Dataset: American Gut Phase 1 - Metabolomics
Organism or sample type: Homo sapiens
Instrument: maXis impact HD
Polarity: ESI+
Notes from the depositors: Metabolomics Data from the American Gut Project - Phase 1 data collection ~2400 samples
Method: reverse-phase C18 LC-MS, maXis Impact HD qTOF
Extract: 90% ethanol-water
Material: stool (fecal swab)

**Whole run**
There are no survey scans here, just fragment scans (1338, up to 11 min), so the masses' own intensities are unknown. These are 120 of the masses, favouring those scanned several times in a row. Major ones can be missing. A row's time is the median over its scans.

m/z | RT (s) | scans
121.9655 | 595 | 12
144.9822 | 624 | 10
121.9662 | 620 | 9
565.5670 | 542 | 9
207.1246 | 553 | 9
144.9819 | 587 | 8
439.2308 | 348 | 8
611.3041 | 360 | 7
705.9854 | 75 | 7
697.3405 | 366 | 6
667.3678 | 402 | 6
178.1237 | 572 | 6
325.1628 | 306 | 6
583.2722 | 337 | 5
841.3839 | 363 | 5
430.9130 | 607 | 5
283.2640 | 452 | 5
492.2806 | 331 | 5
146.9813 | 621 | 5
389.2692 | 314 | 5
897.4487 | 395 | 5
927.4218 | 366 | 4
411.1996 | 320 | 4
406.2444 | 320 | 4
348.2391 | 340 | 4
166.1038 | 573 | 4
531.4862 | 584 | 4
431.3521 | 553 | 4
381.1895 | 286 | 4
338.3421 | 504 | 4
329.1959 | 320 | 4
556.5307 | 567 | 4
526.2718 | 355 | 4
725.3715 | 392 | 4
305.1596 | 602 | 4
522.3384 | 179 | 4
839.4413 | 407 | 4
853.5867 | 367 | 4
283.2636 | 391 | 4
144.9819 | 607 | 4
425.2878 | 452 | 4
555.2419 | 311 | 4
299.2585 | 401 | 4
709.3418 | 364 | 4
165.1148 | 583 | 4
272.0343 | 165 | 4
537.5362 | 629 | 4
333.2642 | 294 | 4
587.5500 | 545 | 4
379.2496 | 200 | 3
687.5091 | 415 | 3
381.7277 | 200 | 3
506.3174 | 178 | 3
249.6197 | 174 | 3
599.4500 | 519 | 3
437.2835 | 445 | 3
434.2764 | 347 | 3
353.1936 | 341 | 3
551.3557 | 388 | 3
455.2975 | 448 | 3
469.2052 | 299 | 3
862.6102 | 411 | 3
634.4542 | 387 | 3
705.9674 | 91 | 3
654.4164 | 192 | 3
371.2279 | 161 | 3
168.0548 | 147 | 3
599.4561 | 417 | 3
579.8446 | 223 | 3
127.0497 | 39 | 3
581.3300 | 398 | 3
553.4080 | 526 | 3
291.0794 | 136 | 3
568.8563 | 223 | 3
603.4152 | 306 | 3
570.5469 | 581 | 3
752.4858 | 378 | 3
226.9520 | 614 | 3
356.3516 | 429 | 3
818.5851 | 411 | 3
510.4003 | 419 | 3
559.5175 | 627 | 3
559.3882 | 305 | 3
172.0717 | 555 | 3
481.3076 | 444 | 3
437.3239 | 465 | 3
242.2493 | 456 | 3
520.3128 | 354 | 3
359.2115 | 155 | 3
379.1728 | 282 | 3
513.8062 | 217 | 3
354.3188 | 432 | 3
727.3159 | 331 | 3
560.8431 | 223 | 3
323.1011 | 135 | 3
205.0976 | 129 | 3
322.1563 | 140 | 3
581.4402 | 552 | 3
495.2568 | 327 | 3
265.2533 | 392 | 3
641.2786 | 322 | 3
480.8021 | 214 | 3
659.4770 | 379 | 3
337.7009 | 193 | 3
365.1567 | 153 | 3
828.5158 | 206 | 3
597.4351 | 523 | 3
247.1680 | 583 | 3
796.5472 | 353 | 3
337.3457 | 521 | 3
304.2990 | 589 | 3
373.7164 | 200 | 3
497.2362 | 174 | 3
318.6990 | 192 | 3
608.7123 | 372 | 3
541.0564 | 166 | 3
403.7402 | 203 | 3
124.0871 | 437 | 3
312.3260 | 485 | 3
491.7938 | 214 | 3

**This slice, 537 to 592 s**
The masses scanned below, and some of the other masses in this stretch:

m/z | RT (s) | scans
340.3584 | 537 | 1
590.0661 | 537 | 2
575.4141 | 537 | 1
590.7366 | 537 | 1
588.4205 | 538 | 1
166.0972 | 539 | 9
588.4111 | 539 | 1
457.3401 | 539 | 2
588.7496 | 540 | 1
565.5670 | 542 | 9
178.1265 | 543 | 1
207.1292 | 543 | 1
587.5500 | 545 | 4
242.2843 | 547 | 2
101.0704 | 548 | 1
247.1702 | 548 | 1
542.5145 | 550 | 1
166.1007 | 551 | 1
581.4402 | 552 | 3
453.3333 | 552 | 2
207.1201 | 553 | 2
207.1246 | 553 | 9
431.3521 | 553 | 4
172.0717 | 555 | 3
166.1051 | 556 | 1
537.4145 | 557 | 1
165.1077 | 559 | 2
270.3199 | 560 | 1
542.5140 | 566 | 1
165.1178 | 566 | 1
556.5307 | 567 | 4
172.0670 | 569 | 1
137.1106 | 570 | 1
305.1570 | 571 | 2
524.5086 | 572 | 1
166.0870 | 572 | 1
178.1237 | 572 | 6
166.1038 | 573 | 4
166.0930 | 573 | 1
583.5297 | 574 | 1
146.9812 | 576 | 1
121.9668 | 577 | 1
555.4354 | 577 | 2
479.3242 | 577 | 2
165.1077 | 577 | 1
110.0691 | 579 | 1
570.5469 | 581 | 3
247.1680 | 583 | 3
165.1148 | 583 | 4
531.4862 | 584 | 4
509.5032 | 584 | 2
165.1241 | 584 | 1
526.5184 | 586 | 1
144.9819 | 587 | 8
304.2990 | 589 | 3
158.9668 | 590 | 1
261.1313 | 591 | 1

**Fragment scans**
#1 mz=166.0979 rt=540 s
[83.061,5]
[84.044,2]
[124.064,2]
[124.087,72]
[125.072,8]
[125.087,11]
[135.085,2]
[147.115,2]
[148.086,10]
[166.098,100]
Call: Ion C8H12N3O+, likely [M+H]+ of C8H11N3O; structure open. (p = 0.88).
Peaks:
  m/z 166.098 C8H12N3O+ (precursor)
  m/z 148.086 C8H10N3+ loss of H2O
  m/z 124.087 C6H10N3+ loss of C2H2O
  m/z 83.061 C4H7N2+ loss of C4H5NO
Chance of each structure for C8H11N3O [M+H]+:
  N-(2,5-dimethylpyrimidin-4-yl)acetamide, CC(=O)Nc1nc(C)ncc1C (in silico) (9%)
  CC(=O)Nc1cnc(C)nc1C (in silico) (4%)
  CC(=O)Nc1nc(C)cnc1C (in silico) (4%)
  something else (83%)

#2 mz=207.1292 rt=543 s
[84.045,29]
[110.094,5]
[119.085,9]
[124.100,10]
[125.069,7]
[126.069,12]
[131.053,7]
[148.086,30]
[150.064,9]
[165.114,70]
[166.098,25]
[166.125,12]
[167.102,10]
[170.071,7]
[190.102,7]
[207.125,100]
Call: Unknown.

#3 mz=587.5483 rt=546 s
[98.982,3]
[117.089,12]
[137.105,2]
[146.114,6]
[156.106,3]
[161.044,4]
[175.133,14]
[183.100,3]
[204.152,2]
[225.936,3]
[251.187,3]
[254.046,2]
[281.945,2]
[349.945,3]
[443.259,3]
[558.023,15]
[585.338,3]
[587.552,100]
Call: Best ion formula, uncertain: C36H72N2NaO2+. This ion alone may not settle the call.

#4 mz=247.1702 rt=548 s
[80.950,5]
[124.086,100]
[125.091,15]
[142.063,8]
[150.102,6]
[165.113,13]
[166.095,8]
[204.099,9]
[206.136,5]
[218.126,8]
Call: Best ion formula, uncertain: C16H23O2+. A better scan would help confirm this. Some main peaks are unassigned, so the spectrum may be mixed.

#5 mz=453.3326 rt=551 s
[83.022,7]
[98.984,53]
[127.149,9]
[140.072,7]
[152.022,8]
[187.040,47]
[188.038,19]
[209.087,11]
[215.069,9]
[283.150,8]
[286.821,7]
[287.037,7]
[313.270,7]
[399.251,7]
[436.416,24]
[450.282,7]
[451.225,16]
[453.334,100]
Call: Best ion formula, uncertain: C23H50O6P+. A better scan would help confirm this.

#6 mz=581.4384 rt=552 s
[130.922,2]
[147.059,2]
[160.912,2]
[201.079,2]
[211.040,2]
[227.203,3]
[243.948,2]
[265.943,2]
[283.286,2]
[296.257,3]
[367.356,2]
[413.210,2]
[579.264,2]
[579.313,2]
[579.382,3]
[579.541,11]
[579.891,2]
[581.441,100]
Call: Best ion formula, uncertain: C32H62NaO7+. This ion alone may not settle the call.

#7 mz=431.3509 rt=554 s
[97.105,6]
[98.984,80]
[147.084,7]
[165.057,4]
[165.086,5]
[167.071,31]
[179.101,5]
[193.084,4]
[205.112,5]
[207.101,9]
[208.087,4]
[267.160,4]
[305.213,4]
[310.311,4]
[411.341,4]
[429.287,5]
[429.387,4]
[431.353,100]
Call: Best ion formula, uncertain: C28H47O3+. A better scan would help confirm this.

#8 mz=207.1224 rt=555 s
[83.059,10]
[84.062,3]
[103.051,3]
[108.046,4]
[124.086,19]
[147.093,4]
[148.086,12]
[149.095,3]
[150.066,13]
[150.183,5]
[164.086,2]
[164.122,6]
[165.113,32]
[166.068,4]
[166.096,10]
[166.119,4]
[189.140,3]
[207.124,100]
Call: By mass alone: 148.086 C8H10N3+, 124.086 C6H10N3+.

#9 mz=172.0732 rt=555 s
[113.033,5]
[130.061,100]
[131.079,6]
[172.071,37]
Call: Ion C6H10N3O3+, likely [M+H]+ of C6H9N3O3; structure open. (p = 0.85).
Peaks:
  m/z 172.071 C6H10N3O3+ (precursor)
  m/z 130.061 C4H8N3O2+ loss of C2H2O
  m/z 113.033 C4H5N2O2+ loss of C2H5NO

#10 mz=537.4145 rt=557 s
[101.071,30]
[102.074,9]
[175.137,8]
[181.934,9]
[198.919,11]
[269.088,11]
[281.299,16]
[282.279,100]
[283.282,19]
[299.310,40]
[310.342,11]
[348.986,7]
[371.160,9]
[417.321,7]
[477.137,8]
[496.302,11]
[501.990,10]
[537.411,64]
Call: Best ion formula, uncertain: C30H58NaO6+. This ion alone may not settle the call. Some main peaks are unassigned, so the spectrum may be mixed.

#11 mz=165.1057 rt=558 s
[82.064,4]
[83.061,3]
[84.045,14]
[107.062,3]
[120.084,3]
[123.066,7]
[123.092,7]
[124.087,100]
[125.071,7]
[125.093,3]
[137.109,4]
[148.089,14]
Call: Unknown.

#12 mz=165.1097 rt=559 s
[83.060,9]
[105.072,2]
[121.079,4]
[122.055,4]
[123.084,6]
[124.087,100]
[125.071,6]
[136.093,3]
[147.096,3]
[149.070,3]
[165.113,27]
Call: By mass alone: 83.060 C4H7N2+.

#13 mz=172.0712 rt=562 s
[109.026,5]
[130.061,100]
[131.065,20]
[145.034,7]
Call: Ion C6H10N3O3+, likely [M+H]+ of C6H9N3O3; structure open. (p = 0.89).
Peaks:
  m/z 130.061 C4H8N3O2+ loss of C2H2O

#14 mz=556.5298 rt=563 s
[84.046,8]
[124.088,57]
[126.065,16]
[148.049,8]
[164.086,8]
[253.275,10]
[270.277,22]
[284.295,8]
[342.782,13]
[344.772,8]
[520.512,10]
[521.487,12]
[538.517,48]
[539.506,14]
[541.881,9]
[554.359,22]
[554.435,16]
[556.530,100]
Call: Composition C34H70NO4+; not identified further.

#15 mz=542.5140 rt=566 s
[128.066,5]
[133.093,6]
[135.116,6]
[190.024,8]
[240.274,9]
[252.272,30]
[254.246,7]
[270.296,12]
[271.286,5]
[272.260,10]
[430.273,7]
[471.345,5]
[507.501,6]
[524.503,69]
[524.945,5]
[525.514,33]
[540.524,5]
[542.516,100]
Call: Ion C33H68NO4+, likely [M+H]+ of C33H67NO4; structure open.

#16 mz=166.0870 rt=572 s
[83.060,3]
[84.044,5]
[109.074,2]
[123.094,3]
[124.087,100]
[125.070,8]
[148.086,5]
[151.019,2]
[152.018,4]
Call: Composition C9H12NO2+; not identified further. A better scan would help confirm this. (p = 0.91).
Peaks:
  m/z 84.044 C4H6NO+ loss of C5H6O

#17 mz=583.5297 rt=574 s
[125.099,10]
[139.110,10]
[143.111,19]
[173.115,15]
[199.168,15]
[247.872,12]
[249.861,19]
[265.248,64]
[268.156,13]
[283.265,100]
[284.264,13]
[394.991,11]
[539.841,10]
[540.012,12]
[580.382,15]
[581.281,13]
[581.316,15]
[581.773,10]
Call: Best ion formula, uncertain: C36H71O5+. Some main peaks are unassigned, so the spectrum may be mixed.

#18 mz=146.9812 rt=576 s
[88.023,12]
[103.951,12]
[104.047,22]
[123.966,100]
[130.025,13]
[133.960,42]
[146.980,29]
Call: Likely inorganic or metal-containing ion. (p = 0.80)

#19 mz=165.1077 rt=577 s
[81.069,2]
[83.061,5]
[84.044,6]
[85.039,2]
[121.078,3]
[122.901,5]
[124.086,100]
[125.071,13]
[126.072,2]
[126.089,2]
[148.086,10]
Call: Unknown.

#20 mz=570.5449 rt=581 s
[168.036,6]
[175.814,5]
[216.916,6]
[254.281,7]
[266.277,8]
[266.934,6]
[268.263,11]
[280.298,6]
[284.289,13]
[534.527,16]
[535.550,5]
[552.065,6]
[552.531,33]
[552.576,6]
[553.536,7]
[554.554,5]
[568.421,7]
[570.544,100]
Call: A weak lead: Cer 35:0;O3, C35H71NO4, [M+H]+.

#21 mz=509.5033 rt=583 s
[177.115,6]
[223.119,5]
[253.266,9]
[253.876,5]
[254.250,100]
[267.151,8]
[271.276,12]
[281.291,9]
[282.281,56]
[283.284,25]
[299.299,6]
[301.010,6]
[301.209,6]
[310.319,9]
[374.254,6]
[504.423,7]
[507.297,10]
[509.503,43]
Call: Best ion formula, uncertain: C32H65N2O2+. A better scan would help confirm this.

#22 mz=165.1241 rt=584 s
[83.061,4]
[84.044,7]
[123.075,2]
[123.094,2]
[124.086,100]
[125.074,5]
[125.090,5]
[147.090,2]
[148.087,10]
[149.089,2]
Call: By mass alone: 124.086 C6H10N3+.

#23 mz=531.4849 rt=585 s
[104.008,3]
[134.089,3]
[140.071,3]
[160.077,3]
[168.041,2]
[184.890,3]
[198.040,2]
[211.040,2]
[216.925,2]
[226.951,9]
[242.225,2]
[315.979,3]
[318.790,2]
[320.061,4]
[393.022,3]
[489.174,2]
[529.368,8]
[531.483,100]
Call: Composition C32H64N2NaO2+; not identified further. This ion alone may not settle the call.

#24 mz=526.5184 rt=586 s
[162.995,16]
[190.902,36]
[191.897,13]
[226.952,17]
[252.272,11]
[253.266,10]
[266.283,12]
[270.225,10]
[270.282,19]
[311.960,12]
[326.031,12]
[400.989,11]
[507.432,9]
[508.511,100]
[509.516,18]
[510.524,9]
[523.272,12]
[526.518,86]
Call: Best ion formula, uncertain: C33H68NO3+.

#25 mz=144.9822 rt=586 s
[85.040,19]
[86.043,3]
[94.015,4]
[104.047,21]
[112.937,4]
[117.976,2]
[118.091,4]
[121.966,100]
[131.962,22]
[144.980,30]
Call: Best ion formula, uncertain: C5H2N2NaS+. A better scan would help confirm this. Some main peaks are unassigned, so the spectrum may be mixed.

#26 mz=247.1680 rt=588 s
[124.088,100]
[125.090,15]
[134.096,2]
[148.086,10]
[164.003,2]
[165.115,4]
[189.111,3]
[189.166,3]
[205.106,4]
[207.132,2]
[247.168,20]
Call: Best ion formula, uncertain: C12H19N6+. A better scan would help confirm this. (p = 0.79).
Peaks:
  m/z 247.168 C12H19N6+ (precursor)
  m/z 124.088 C6H10N3+ loss of C6H9N3

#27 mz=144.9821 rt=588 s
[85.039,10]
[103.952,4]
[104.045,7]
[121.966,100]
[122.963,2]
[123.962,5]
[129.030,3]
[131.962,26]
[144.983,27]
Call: Likely inorganic or metal-containing ion. (p = 0.80)

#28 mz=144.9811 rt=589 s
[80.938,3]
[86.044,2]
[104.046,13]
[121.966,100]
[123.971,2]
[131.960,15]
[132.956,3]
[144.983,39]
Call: Best ion formula, uncertain: C2H7ClO3P+. A better scan would help confirm this. Some main peaks are unassigned, so the spectrum may be mixed.

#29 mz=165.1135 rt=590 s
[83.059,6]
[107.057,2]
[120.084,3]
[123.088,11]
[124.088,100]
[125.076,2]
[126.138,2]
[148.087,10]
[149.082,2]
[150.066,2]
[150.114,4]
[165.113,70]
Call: Composition C8H13N4+; not identified further. A better scan would help confirm this. (p = 0.96).
Peaks:
  m/z 165.113 C8H13N4+ (precursor)
  m/z 148.087 C8H10N3+ loss of NH3
  m/z 124.088 C6H10N3+ loss of C2H3N

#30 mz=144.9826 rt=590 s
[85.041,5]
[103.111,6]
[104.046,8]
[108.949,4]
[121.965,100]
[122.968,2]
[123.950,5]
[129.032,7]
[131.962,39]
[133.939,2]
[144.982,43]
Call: Best ion formula, uncertain: C5H2N2NaS+. A better scan would help confirm this. Some main peaks are unassigned, so the spectrum may be mixed.

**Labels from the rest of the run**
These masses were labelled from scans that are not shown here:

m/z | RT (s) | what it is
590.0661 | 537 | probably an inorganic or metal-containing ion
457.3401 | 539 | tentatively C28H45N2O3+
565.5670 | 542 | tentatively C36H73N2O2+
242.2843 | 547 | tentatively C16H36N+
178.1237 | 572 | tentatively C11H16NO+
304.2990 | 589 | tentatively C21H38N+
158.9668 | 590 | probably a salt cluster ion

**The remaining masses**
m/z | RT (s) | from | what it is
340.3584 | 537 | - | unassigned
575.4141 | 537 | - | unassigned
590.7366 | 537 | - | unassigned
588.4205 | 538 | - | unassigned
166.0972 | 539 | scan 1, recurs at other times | probably C8H11N3O [M+H]+ (perhaps background, or a peak's tail)
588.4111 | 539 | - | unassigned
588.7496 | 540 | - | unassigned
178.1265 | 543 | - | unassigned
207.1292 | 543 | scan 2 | unassigned
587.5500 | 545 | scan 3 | tentatively C36H72N2NaO2+
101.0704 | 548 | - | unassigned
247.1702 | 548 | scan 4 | tentatively C16H23O2+ (the spectrum may be mixed)
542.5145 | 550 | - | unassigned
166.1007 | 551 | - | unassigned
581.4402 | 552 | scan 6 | tentatively C32H62NaO7+
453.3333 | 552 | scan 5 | tentatively C23H50O6P+
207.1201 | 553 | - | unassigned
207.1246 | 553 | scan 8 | unassigned
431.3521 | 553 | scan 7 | tentatively C28H47O3+
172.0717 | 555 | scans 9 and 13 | probably C6H9N3O3 [M+H]+
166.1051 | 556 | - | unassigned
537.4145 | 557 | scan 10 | tentatively C30H58NaO6+ (the spectrum may be mixed)
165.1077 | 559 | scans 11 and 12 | unassigned
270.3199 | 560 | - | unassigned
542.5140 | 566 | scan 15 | probably C33H67NO4 [M+H]+
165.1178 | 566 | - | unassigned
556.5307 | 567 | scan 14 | probably C34H70NO4+
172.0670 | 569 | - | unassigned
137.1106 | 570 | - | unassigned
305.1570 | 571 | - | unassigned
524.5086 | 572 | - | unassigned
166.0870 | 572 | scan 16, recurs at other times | probably C9H12NO2+ (perhaps background, or a peak's tail)
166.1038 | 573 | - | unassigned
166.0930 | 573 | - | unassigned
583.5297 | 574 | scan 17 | tentatively C36H71O5+ (the spectrum may be mixed)
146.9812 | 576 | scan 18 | probably an inorganic or metal-containing ion
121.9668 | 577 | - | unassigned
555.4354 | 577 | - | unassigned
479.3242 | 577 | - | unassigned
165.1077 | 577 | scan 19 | unassigned
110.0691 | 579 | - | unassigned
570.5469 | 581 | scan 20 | tentatively Cer 35:0;O3, C35H71NO4 [M+H]+
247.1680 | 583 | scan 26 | tentatively C12H19N6+
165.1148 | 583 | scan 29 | probably C8H13N4+
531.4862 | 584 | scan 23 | probably C32H64N2NaO2+
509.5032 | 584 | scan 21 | tentatively C32H65N2O2+
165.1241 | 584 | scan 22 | unassigned
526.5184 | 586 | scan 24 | tentatively C33H68NO3+
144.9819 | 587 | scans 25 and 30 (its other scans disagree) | tentatively C5H2N2NaS+ (the spectrum may be mixed)
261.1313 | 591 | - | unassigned